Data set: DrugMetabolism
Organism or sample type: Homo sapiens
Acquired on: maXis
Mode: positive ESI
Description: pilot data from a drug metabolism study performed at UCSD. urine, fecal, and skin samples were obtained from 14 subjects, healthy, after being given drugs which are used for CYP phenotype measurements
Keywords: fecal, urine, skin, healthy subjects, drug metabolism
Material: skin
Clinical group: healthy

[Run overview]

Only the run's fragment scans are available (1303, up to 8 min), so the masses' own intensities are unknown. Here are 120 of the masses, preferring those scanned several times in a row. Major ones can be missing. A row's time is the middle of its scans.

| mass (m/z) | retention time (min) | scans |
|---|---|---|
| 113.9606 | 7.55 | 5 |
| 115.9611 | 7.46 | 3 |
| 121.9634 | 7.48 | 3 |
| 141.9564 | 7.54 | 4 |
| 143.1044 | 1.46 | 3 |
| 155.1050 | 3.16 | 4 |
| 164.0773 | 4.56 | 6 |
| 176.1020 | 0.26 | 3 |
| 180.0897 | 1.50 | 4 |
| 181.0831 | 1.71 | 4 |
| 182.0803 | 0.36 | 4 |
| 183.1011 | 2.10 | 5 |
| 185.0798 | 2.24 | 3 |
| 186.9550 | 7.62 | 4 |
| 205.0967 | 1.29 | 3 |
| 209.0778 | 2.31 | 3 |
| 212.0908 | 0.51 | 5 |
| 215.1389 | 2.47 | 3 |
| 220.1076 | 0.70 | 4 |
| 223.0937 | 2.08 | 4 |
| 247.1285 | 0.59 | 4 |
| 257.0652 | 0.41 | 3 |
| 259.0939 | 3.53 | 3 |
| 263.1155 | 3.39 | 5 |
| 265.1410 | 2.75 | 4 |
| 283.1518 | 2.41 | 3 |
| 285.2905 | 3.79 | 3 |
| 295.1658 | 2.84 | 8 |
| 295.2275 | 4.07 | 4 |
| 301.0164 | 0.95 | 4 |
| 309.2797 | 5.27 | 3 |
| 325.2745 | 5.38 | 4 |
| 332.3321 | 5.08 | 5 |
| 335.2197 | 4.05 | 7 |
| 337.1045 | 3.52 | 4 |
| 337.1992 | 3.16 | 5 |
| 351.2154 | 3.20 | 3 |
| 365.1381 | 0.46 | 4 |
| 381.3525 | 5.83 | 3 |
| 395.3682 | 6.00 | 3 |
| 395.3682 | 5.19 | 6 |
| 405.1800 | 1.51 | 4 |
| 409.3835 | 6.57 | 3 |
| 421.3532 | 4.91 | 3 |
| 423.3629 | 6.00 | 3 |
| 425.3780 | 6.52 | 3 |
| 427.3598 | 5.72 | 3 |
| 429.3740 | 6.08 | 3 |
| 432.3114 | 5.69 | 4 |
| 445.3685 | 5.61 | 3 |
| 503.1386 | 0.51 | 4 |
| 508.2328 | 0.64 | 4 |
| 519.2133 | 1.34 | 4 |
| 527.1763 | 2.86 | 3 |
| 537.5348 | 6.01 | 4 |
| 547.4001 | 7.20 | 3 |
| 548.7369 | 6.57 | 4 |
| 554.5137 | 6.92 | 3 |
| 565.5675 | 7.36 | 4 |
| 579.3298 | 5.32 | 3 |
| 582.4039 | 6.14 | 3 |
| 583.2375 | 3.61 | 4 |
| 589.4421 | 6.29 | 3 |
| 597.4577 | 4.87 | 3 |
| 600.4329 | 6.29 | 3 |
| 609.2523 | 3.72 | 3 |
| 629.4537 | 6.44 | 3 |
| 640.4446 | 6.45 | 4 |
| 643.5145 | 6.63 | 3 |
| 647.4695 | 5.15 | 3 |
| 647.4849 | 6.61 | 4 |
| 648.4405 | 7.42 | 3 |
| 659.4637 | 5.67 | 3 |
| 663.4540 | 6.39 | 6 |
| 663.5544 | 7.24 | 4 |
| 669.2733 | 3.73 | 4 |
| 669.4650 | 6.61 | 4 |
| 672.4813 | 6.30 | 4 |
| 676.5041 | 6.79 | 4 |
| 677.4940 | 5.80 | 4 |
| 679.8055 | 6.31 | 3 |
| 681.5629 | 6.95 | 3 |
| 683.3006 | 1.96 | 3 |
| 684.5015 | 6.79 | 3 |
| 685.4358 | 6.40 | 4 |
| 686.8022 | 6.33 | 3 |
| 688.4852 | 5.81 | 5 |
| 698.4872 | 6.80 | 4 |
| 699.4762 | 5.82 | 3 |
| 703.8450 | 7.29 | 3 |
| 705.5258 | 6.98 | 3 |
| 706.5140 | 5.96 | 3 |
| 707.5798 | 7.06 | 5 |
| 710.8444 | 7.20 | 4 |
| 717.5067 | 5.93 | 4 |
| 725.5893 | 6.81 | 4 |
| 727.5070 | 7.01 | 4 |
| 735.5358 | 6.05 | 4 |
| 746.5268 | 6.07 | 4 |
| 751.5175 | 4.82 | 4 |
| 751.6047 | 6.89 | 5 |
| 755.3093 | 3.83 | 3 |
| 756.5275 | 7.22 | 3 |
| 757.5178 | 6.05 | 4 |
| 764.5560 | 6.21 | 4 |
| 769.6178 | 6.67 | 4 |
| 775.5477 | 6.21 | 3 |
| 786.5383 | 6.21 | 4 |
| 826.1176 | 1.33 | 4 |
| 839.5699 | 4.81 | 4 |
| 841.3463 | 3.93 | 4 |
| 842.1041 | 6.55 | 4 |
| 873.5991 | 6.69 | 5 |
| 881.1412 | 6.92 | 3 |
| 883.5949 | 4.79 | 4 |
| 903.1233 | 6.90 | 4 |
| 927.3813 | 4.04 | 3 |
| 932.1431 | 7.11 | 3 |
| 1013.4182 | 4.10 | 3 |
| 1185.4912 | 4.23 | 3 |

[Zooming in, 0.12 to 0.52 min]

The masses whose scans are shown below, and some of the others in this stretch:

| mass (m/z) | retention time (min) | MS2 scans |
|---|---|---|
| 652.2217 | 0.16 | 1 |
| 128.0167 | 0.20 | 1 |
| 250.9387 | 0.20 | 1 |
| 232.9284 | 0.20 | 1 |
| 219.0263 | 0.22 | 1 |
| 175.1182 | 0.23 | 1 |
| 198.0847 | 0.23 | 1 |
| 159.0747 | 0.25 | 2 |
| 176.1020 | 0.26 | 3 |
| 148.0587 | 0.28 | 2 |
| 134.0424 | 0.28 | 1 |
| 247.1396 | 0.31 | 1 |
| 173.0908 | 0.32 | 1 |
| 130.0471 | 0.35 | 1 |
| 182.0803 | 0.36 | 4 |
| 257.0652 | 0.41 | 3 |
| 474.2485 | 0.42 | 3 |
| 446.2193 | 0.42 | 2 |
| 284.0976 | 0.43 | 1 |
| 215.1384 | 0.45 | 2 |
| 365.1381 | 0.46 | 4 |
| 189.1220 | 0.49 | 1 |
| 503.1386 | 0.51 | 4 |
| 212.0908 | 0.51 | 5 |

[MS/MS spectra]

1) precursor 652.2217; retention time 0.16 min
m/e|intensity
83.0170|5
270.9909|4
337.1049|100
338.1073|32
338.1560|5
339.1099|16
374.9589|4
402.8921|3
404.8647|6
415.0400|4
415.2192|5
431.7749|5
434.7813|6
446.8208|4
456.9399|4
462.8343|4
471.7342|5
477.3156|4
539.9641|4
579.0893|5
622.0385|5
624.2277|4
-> Ion formula probably C36H36NaO10+. What was isolated is the M+1 isotope of that ion. Estimated probability 0.72.

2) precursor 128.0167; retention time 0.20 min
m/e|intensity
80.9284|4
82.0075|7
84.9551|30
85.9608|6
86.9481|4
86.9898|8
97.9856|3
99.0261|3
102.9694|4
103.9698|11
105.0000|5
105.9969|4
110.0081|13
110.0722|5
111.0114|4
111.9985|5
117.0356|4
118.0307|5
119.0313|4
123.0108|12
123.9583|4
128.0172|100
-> The ion is C5H6NOS+. This scan alone may not settle the call.

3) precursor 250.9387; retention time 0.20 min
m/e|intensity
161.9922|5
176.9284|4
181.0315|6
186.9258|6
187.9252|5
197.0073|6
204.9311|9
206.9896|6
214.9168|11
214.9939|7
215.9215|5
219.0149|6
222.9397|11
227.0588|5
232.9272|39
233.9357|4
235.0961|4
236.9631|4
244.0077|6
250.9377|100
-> Mass differences fit H2O to 232.9272, 2 H2O to 214.9168, CH2O2 to 204.9311. Formula: undetermined. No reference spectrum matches.

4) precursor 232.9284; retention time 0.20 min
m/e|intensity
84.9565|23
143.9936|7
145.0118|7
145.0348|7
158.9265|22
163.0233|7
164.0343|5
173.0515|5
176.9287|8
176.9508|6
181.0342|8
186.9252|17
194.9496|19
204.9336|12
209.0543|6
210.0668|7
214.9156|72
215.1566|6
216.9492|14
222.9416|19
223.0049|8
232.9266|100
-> Mass differences fit H2O to 214.9156, CO to 204.9336, C2H2O3 to 158.9265. Formula: undetermined. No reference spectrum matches.

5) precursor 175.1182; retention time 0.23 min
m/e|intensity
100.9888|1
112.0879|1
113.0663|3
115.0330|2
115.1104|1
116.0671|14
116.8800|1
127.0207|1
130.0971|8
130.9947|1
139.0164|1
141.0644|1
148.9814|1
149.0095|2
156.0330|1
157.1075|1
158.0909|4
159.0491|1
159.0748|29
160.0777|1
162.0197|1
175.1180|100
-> The ion is C6H15N4O2+.

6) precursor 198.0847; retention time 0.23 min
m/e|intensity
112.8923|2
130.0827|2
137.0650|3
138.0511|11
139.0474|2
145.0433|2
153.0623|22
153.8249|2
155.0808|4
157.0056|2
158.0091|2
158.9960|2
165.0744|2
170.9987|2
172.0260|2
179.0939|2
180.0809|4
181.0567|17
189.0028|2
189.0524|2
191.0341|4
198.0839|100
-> Ion formula probably C6H13N3NaO3+. This scan alone may not settle the call. Estimated probability 0.84.
Candidates for C6H13N3O3 [M+Na]+, with the chance of each: Citrulline, NC(=O)NCCCC(N)C(=O)O: 19%; other: 81%
Annotated peaks: 138.0511 = C5H9NNaO2+; 139.0474 = C4H8N2NaO2+; 153.0623 = C5H10N2NaO2+; 181.0567 = C6H10N2NaO3+; 198.0839 = C6H13N3NaO3+ precursor

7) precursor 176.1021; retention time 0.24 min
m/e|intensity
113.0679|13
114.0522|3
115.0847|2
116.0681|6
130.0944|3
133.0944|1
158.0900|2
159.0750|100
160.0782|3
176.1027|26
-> Level 2: Citrulline | C6H13N3O3 | [M+H]+ | NC(=O)NCCCC(N)C(=O)O.
Annotated peaks: 115.0847 = C5H11N2O+; 159.0750 = C6H11N2O3+; 176.1027 = C6H14N3O3+ precursor

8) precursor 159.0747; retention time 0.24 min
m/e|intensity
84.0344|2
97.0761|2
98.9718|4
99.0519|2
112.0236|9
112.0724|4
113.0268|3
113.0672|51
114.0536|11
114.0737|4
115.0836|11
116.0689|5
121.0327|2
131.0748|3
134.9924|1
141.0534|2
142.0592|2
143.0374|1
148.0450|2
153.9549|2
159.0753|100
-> Appears at about the same time as scan 7, and together they fit one molecule, C6H13N3O3, as [M+H]+ there and [M+H-NH3]+ here. The ion is then C6H11N2O3+.

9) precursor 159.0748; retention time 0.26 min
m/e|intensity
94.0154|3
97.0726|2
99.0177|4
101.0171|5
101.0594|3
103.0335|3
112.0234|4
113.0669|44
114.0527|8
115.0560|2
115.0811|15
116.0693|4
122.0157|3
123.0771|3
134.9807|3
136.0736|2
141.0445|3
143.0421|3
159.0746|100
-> Appears at about the same time as scan 7, and together they fit one molecule, C6H13N3O3, as [M+H]+ there and [M+H-NH3]+ here. Going by this scan only: Mass differences fit CH3NO to 114.0527. Small ions: 116.0693 C5H10NO2+. Formula: undetermined. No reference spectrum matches.

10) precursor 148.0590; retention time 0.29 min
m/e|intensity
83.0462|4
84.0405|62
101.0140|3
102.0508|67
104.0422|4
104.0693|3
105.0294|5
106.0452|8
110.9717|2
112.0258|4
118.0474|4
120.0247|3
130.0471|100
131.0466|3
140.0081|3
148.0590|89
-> Ion formula probably C5H10NO4+. This scan alone may not settle the call.

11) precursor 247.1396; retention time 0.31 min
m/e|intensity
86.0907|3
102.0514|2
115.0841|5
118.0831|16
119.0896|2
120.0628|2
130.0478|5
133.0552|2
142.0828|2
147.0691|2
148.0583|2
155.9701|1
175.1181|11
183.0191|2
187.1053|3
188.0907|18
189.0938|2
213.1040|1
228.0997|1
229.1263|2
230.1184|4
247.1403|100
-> C9H19N4O4+; most likely C9H18N4O4 as [M+H]+. No structure assigned. Estimated probability 0.81. Class: Carboxylic acids and derivatives. This scan alone may not settle the call.
Candidates for C9H18N4O4 [M+H]+, with the chance of each: CC(O)C(=O)NC(CCCNC(=N)N)C(=O)O (in silico): 15%; other: 85%
Annotated peaks: 175.1181 = C6H15N4O2+; 187.1053 = C8H15N2O3+; 188.0907 = C8H14NO4+; 229.1263 = C9H17N4O3+; 247.1403 = C9H19N4O4+ precursor

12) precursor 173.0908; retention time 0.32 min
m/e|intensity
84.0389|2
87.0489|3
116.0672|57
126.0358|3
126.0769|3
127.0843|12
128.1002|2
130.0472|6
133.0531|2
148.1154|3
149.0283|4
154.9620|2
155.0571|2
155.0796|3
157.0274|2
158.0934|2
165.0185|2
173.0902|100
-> Tentatively Glycyl-L-proline, NCC(=O)N1CCCC1C(=O)O or a related isomer (C7H12N2O3, [M+H]+).

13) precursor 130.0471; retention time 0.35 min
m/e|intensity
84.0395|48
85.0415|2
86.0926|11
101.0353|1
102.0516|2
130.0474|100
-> Ion formula probably C3H9NNaO3+. This scan alone may not settle the call.

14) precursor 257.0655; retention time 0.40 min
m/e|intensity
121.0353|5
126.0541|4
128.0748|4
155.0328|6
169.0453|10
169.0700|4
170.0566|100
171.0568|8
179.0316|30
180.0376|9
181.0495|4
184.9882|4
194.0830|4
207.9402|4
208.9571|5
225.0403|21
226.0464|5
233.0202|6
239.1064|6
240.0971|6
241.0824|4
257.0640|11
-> C11H13O7+; most likely C11H12O7 as [M+H]+. No structure assigned. This scan alone may not settle the call. Estimated probability 0.70.
Annotated peaks: 155.0328 = C7H7O4+; 179.0316 = C9H7O4+; 181.0495 = C9H9O4+; 225.0403 = C10H9O6+; 257.0640 = C11H13O7+ precursor

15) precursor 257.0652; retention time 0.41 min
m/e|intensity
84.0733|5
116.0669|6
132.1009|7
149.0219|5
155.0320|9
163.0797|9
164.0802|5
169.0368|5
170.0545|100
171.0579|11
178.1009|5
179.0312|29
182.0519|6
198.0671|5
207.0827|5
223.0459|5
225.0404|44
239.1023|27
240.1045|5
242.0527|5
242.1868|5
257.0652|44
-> The ion is C11H13O7+. This scan alone may not settle the call.

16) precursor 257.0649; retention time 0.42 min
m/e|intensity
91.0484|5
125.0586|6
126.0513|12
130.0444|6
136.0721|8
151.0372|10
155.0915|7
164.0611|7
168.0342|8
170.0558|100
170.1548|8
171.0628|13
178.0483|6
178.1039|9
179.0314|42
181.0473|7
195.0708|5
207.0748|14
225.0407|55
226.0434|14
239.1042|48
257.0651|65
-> The ion is C11H13O7+. This scan alone may not settle the call. Estimated probability 0.95.
Annotated peaks: 125.0586 = C7H9O2+; 151.0372 = C8H7O3+; 171.0628 = C8H11O4+; 179.0314 = C9H7O4+; 181.0473 = C9H9O4+; 225.0407 = C10H9O6+; 257.0651 = C11H13O7+ precursor

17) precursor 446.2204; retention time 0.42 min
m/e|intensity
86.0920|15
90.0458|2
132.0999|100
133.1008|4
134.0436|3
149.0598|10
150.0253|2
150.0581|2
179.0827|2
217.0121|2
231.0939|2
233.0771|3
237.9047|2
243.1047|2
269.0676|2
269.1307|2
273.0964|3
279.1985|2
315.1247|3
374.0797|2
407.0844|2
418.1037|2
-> Candidate ion formulas, none certain: C21H36NO7S+, score 0.14. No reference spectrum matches.

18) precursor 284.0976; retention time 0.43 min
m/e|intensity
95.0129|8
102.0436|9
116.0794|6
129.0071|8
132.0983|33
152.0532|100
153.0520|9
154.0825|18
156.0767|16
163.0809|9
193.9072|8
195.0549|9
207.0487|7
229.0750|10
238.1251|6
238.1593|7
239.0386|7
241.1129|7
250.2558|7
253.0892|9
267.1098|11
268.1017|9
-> C10H14N5O5+; most likely C10H13N5O5 as [M+H]+. No structure assigned. This scan alone may not settle the call. Estimated probability 0.76.
Annotated peaks: 95.0129 = C5H3O2+; 156.0767 = C6H10N3O2+; 163.0809 = C4H11N4O3+; 207.0487 = C8H7N4O3+; 239.0386 = C8H7N4O5+

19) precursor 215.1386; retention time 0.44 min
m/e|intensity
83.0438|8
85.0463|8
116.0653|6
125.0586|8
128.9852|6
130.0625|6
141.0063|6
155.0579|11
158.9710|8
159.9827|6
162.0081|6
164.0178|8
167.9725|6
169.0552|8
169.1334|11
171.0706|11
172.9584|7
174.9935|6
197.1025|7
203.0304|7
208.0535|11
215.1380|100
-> Ion formula probably C10H19N2O3+. The call may need more than this one scan.

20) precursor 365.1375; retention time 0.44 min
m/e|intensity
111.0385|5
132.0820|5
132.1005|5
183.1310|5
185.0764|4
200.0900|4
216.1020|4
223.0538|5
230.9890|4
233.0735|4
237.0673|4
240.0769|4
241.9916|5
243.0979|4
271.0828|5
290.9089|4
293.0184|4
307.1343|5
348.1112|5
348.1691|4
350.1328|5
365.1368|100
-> The ion is C20H22NaO5+. This ion alone may not settle the call.

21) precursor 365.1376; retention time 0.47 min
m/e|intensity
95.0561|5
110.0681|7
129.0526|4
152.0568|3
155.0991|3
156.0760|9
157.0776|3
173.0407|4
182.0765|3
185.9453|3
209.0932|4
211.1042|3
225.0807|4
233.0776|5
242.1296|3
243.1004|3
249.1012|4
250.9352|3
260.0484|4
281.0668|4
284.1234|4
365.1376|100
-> Ion formula probably C20H22NaO5+. This ion alone may not settle the call.

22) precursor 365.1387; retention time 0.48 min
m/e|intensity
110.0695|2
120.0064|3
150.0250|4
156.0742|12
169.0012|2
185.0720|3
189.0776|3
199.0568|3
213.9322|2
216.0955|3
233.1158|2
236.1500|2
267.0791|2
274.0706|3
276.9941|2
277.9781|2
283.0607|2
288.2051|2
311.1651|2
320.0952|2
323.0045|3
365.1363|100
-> Ion formula probably C20H22NaO5+. This ion alone may not settle the call.

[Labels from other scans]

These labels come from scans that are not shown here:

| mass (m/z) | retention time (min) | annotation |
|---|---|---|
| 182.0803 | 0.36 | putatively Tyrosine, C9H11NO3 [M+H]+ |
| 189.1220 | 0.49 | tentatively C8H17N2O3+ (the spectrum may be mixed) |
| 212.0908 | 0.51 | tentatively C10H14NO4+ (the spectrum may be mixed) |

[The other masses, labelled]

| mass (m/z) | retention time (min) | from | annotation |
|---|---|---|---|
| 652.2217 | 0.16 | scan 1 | perhaps an isotope peak of C36H36NaO10+ |
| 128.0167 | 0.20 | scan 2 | probably C5H6NOS+ |
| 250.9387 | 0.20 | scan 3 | unassigned |
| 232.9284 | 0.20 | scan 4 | unassigned |
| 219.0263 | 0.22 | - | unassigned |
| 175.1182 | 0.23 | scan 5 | probably C6H15N4O2+ |
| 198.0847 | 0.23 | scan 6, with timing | probably [M+Na]+ of the molecule that gives 176.1020 (putatively Citrulline) |
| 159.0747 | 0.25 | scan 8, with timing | probably [M+H-NH3]+ of the molecule that gives 176.1020 (putatively Citrulline) |
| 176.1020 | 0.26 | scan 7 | putatively Citrulline, C6H13N3O3 [M+H]+ |
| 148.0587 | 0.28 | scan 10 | tentatively C5H10NO4+ |
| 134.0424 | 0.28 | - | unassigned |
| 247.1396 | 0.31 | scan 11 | probably C9H18N4O4 [M+H]+ |
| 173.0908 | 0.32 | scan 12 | tentatively Glycyl-L-proline or an isomer, C7H12N2O3 [M+H]+ |
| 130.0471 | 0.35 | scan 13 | tentatively C3H9NNaO3+ |
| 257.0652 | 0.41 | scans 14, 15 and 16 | probably C11H12O7 [M+H]+ |
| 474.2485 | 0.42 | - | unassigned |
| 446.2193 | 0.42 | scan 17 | unassigned |
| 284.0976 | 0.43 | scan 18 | probably C10H13N5O5 [M+H]+ |
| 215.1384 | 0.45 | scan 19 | tentatively C10H19N2O3+ |
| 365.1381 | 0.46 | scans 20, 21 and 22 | probably C20H22NaO5+ |
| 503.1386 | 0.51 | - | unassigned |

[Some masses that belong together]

- At 0.26 min, 3 masses probably come from one molecule, putatively Citrulline (C6H13N3O3): 176.1020 [M+H]+, 198.0847 [M+Na]+ and 159.0747 [M+H-NH3]+.